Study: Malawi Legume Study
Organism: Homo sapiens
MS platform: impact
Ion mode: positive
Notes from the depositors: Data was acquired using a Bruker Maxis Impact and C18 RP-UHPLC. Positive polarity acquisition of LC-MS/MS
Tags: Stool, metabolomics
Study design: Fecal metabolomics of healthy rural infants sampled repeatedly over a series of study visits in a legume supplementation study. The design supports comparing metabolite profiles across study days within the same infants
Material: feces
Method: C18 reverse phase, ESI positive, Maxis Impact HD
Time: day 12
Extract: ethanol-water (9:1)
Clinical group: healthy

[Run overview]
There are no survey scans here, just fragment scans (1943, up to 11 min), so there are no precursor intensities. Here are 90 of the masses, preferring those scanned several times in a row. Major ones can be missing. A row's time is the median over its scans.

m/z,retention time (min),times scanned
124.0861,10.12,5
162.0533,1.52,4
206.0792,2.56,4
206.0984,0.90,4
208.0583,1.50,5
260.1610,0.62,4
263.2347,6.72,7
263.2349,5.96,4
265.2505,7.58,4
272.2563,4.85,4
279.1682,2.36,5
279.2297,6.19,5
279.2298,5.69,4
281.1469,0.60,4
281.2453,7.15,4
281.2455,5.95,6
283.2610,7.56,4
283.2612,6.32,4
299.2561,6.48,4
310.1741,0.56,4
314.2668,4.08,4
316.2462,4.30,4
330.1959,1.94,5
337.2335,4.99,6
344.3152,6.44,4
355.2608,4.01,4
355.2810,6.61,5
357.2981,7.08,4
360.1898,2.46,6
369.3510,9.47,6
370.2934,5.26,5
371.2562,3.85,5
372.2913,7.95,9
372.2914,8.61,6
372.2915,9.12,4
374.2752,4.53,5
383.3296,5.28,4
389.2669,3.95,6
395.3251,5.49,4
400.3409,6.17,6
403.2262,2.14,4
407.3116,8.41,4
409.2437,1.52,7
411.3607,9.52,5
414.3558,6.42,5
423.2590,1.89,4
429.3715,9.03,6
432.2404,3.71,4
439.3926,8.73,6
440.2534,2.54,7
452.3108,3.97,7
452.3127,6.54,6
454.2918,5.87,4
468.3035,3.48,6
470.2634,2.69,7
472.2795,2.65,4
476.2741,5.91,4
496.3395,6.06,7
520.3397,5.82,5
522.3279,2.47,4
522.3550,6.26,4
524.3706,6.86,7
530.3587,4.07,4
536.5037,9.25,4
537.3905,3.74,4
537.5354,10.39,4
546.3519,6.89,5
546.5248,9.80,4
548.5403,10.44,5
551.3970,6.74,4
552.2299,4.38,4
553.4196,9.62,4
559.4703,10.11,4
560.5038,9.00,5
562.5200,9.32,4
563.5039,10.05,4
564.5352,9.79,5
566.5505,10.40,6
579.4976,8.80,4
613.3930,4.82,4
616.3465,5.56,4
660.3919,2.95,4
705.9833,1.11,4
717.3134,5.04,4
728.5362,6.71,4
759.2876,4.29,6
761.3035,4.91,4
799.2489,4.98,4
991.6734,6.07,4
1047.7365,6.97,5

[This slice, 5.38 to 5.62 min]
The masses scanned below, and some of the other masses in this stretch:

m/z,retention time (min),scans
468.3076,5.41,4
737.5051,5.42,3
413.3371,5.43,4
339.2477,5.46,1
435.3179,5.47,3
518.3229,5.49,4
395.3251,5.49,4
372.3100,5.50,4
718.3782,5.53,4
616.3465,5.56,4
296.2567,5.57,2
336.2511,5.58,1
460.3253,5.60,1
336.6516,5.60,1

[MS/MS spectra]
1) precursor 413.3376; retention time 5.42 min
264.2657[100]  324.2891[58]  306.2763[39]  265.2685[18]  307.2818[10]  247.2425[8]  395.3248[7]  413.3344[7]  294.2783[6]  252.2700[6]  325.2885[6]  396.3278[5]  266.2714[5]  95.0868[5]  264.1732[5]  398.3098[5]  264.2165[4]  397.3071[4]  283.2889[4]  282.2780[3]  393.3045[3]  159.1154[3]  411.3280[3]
Likely formula C23H44N2O4 ([M+H]+, ion C23H45N2O4+). Confidence 0.92. Likely class: Carboxylic acids and derivatives.
Annotated peaks: 395.3248 = C23H43N2O3+ (loss of H2O); 324.2891 = C20H38NO2+ (loss of C3H7NO2); 306.2763 = C20H36NO+; 294.2783 = C19H36NO+; 264.2657 = C18H34N+; 252.2700 = C17H34N+; 247.2425 = C18H31+; 95.0868 = C7H11+

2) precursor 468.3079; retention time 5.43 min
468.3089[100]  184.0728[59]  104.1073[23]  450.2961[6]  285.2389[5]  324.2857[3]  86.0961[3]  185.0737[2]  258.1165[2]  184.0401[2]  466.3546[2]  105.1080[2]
Fragments are those of a lysophosphatidylcholine. Mass fits LPC 14:0, C22H46NO7P, as [M+H]+.
Annotated peaks: 468.3089 = C22H47NO7P+ precursor; 450.2961 = C22H45NO6P+ (loss of H2O); 324.2857 = C20H38NO2+; 285.2389 = C17H33O3+; 184.0728 = C5H15NO4P+; 104.1073 = C5H14NO+; 86.0961 = C5H12N+

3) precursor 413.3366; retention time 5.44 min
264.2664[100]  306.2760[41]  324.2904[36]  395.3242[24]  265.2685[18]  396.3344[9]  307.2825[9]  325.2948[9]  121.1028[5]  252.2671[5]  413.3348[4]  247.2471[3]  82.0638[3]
Likely formula C23H44N2O4 ([M+H]+, ion C23H45N2O4+). Confidence 0.94. Likely class: Carboxylic acids and derivatives.
Annotated peaks: 413.3348 = C23H45N2O4+ precursor; 395.3242 = C23H43N2O3+ (loss of H2O); 324.2904 = C20H38NO2+ (loss of C3H7NO2); 306.2760 = C20H36NO+; 264.2664 = C18H34N+; 252.2671 = C17H34N+

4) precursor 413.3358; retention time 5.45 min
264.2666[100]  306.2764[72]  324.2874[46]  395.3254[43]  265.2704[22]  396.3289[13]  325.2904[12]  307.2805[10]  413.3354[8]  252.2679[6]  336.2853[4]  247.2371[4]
Likely formula C23H44N2O4 ([M+H]+, ion C23H45N2O4+). Confidence 0.94. Likely class: Carboxylic acids and derivatives.
Annotated peaks: 413.3354 = C23H45N2O4+ precursor; 395.3254 = C23H43N2O3+ (loss of H2O); 336.2853 = C21H38NO2+ (loss of C2H7NO2); 324.2874 = C20H38NO2+ (loss of C3H7NO2); 306.2764 = C20H36NO+; 264.2666 = C18H34N+; 252.2679 = C17H34N+

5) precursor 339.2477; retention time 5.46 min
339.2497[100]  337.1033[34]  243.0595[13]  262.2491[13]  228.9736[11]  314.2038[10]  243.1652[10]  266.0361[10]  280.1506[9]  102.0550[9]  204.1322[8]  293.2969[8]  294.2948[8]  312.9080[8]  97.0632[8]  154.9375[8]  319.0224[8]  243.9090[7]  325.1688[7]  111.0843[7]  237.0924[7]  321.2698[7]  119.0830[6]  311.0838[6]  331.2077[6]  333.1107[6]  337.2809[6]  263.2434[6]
Best ion formula, uncertain: C18H36NaO4+. This scan alone may not settle the call.

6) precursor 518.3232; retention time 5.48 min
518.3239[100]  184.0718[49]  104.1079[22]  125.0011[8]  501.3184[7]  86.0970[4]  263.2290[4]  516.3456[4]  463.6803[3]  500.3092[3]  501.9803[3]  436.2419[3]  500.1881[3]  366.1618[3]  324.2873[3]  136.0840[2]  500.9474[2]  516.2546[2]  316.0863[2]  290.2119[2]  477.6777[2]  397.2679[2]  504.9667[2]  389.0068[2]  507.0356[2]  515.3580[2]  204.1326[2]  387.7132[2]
lysophosphatidylcholine; LPC 18:3; C26H48NO7P; [M+H]+. The chain is known only by its carbons and double bonds.
Annotated peaks: 518.3239 = C26H49NO7P+ precursor; 500.3092 = C26H47NO6P+ (loss of H2O); 436.2419 = C20H39NO7P+ (loss of C6H10); 397.2679 = C19H42O6P+; 324.2873 = C20H38NO2+; 290.2119 = C18H28NO2+; 184.0718 = C5H15NO4P+; 125.0011 = C2H6O4P+; 104.1079 = C5H14NO+; 86.0970 = C5H12N+

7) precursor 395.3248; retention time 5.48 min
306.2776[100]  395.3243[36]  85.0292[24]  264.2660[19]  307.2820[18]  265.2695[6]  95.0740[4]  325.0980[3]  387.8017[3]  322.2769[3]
Appears at about the same time as scan 1, and together they fit one molecule, C23H44N2O4, as [M+H]+ there and [M+H-H2O]+ here. So this ion is probably C23H43N2O3+.
Chance of each structure for C23H42N2O3 [M+H]+: 3-(9-iminoicos-13-enoylamino)propanoic acid, CCCCCCC=CCCCC(=N)CCCCCCCC(=O)NCCC(=O)O: 0.14; not listed: 0.86
Annotated peaks: 395.3243 = C23H43N2O3+ precursor; 306.2776 = C20H36NO+ (loss of C3H7NO2); 264.2660 = C18H34N+; 85.0292 = C4H5O2+

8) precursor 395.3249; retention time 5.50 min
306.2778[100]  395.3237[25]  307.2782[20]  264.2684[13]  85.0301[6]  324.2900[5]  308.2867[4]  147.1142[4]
Comes out with scan 1, and the two masses fit one molecule, C23H44N2O4, as [M+H]+ there and [M+H-H2O]+ here. So this ion is probably C23H43N2O3+.
Chance of each structure for C23H42N2O3 [M+H]+: CC=C(CC(C)(C)C(C)(C)CC(C)(C)CCOC(C)C(N)=O)N1CCCC1=O: 0.05; 3-(9-iminoicos-13-enoylamino)propanoic acid, CCCCCCC=CCCCC(=N)CCCCCCCC(=O)NCCC(=O)O: 0.05; not listed: 0.90
Annotated peaks: 395.3237 = C23H43N2O3+ precursor; 324.2900 = C20H38NO2+ (loss of C3H5NO); 306.2778 = C20H36NO+ (loss of C3H7NO2); 264.2684 = C18H34N+

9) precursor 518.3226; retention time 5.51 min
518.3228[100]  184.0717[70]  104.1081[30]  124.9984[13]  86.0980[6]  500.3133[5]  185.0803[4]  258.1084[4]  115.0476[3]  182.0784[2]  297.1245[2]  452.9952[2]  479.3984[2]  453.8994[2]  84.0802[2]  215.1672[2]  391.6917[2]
Fragments are those of a lysophosphatidylcholine. Mass fits LPC 18:3, C26H48NO7P, as [M+H]+. The chain is known only by its carbons and double bonds.
Annotated peaks: 518.3228 = C26H49NO7P+ precursor; 500.3133 = C26H47NO6P+ (loss of H2O); 258.1084 = C8H21NO6P+; 185.0803 = C9H13O4+; 184.0717 = C5H15NO4P+; 124.9984 = C2H6O4P+; 104.1081 = C5H14NO+; 86.0980 = C5H12N+

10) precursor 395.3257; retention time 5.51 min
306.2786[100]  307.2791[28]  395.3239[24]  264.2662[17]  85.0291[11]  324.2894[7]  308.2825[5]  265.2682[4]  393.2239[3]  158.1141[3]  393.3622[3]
Comes out with scan 1, and together they fit one molecule, C23H44N2O4, as [M+H]+ there and [M+H-H2O]+ here. The ion is then C23H43N2O3+.
Annotated peaks: 395.3239 = C23H43N2O3+ precursor; 324.2894 = C20H38NO2+ (loss of C3H5NO); 306.2786 = C20H36NO+ (loss of C3H7NO2); 264.2662 = C18H34N+; 85.0291 = C4H5O2+

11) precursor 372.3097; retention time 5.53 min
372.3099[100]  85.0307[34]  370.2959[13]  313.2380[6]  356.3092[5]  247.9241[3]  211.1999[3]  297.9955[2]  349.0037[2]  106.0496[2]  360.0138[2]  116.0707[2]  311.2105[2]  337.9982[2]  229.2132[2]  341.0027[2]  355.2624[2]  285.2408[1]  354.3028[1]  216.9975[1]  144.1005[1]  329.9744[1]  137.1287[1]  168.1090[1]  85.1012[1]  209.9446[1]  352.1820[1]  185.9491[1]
The ion is C21H42NO4+.

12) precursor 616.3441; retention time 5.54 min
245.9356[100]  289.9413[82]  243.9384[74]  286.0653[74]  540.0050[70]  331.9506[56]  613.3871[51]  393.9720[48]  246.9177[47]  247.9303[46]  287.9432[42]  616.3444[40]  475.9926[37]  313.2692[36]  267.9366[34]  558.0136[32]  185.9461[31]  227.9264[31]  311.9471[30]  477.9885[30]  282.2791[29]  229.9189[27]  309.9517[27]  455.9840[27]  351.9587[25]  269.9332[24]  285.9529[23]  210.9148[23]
Best ion formula, uncertain: C27H55NO12P+. This scan alone may not settle the call. Some main peaks are unassigned, so the spectrum may be mixed.

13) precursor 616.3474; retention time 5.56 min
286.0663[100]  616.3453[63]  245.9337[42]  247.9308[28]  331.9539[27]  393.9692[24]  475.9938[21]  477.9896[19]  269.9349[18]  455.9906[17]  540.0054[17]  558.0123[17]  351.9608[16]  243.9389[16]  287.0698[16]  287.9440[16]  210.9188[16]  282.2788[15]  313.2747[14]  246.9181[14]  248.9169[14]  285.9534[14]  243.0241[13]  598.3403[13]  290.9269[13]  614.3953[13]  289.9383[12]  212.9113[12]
Best ion formula, uncertain: C27H55NO12P+. This scan alone may not settle the call. Some main peaks are unassigned, so the spectrum may be mixed.

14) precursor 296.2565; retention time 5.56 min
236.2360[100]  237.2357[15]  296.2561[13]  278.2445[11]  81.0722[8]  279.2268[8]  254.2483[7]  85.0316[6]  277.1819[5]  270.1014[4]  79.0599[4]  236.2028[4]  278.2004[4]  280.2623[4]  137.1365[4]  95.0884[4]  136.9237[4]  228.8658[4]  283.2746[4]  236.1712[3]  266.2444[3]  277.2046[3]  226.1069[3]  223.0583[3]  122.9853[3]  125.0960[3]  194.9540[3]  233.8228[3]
Likely formula C18H33NO2 ([M+H]+, ion C18H34NO2+). Confidence 0.87.
Annotated peaks: 296.2561 = C18H34NO2+ precursor; 278.2445 = C18H32NO+ (loss of H2O); 254.2483 = C16H32NO+ (loss of C2H2O); 236.2360 = C16H30N+ (loss of C2H4O2)

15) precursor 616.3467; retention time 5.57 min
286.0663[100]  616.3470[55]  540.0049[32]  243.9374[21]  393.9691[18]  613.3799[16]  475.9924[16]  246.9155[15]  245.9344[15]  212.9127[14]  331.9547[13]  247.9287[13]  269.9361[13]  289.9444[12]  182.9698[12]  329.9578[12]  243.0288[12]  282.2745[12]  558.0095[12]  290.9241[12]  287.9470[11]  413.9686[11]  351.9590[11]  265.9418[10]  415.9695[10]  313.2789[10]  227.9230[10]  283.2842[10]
Best ion formula, uncertain: C27H55NO12P+. This scan alone may not settle the call. Some main peaks are unassigned, so the spectrum may be mixed.

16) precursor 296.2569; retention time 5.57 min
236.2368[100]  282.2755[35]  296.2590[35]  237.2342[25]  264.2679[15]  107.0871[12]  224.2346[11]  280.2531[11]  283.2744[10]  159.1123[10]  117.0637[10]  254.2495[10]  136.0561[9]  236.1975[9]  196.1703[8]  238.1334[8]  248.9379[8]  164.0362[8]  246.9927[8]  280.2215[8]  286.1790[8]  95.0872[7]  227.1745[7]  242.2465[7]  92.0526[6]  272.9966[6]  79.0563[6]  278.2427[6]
The ion is C18H34NO2+. Confidence 0.92.
Annotated peaks: 296.2590 = C18H34NO2+ precursor; 254.2495 = C16H32NO+ (loss of C2H2O); 242.2465 = C15H32NO+ (loss of C3H2O); 236.2368 = C16H30N+ (loss of C2H4O2); 236.1975 = C15H26NO+ (loss of C3H8O); 224.2346 = C15H30N+ (loss of C3H4O2); 196.1703 = C12H22NO+; 107.0871 = C8H11+

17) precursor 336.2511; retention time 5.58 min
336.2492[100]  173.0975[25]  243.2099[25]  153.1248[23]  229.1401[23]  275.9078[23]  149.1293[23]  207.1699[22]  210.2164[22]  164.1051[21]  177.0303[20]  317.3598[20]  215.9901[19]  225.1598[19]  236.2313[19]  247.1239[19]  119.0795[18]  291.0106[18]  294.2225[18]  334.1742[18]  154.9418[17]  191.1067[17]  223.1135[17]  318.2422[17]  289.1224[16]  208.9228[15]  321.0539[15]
Best ion formula, uncertain: C20H34NO3+. Some main peaks are unassigned, so the spectrum may be mixed.

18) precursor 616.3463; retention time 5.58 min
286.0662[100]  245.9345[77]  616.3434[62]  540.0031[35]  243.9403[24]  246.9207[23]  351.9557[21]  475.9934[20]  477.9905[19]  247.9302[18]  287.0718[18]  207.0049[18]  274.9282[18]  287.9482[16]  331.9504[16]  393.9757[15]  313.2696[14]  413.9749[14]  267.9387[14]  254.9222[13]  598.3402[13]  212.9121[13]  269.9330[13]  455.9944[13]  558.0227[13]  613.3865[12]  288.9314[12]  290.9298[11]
Best ion formula, uncertain: C27H55NO12P+. This scan alone may not settle the call. Some main peaks are unassigned, so the spectrum may be mixed.

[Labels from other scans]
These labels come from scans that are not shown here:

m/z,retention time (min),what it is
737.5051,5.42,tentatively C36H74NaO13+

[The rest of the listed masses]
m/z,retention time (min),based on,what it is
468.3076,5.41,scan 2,"LPC 14:0, C22H46NO7P [M+H]+"
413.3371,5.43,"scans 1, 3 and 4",probably C23H44N2O4 [M+H]+
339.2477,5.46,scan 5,tentatively C18H36NaO4+
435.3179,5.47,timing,probably [M+Na]+ of the molecule that gives 413.3371 (C23H44N2O4)
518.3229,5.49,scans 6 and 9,"LPC 18:3, C26H48NO7P [M+H]+"
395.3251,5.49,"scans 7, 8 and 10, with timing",probably [M+H-H2O]+ of the molecule that gives 413.3371 (C23H44N2O4)
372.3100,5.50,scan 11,probably C21H42NO4+
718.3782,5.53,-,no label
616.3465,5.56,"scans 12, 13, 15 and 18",tentatively C27H55NO12P+ (the spectrum may be mixed)
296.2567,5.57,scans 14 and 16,probably C18H33NO2 [M+H]+
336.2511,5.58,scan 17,tentatively C20H34NO3+ (the spectrum may be mixed)
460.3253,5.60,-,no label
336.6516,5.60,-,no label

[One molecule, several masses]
- At 5.43 min, 3 masses probably come from one molecule, C23H44N2O4: 413.3371 [M+H]+, 435.3179 [M+Na]+ and 395.3251 [M+H-H2O]+.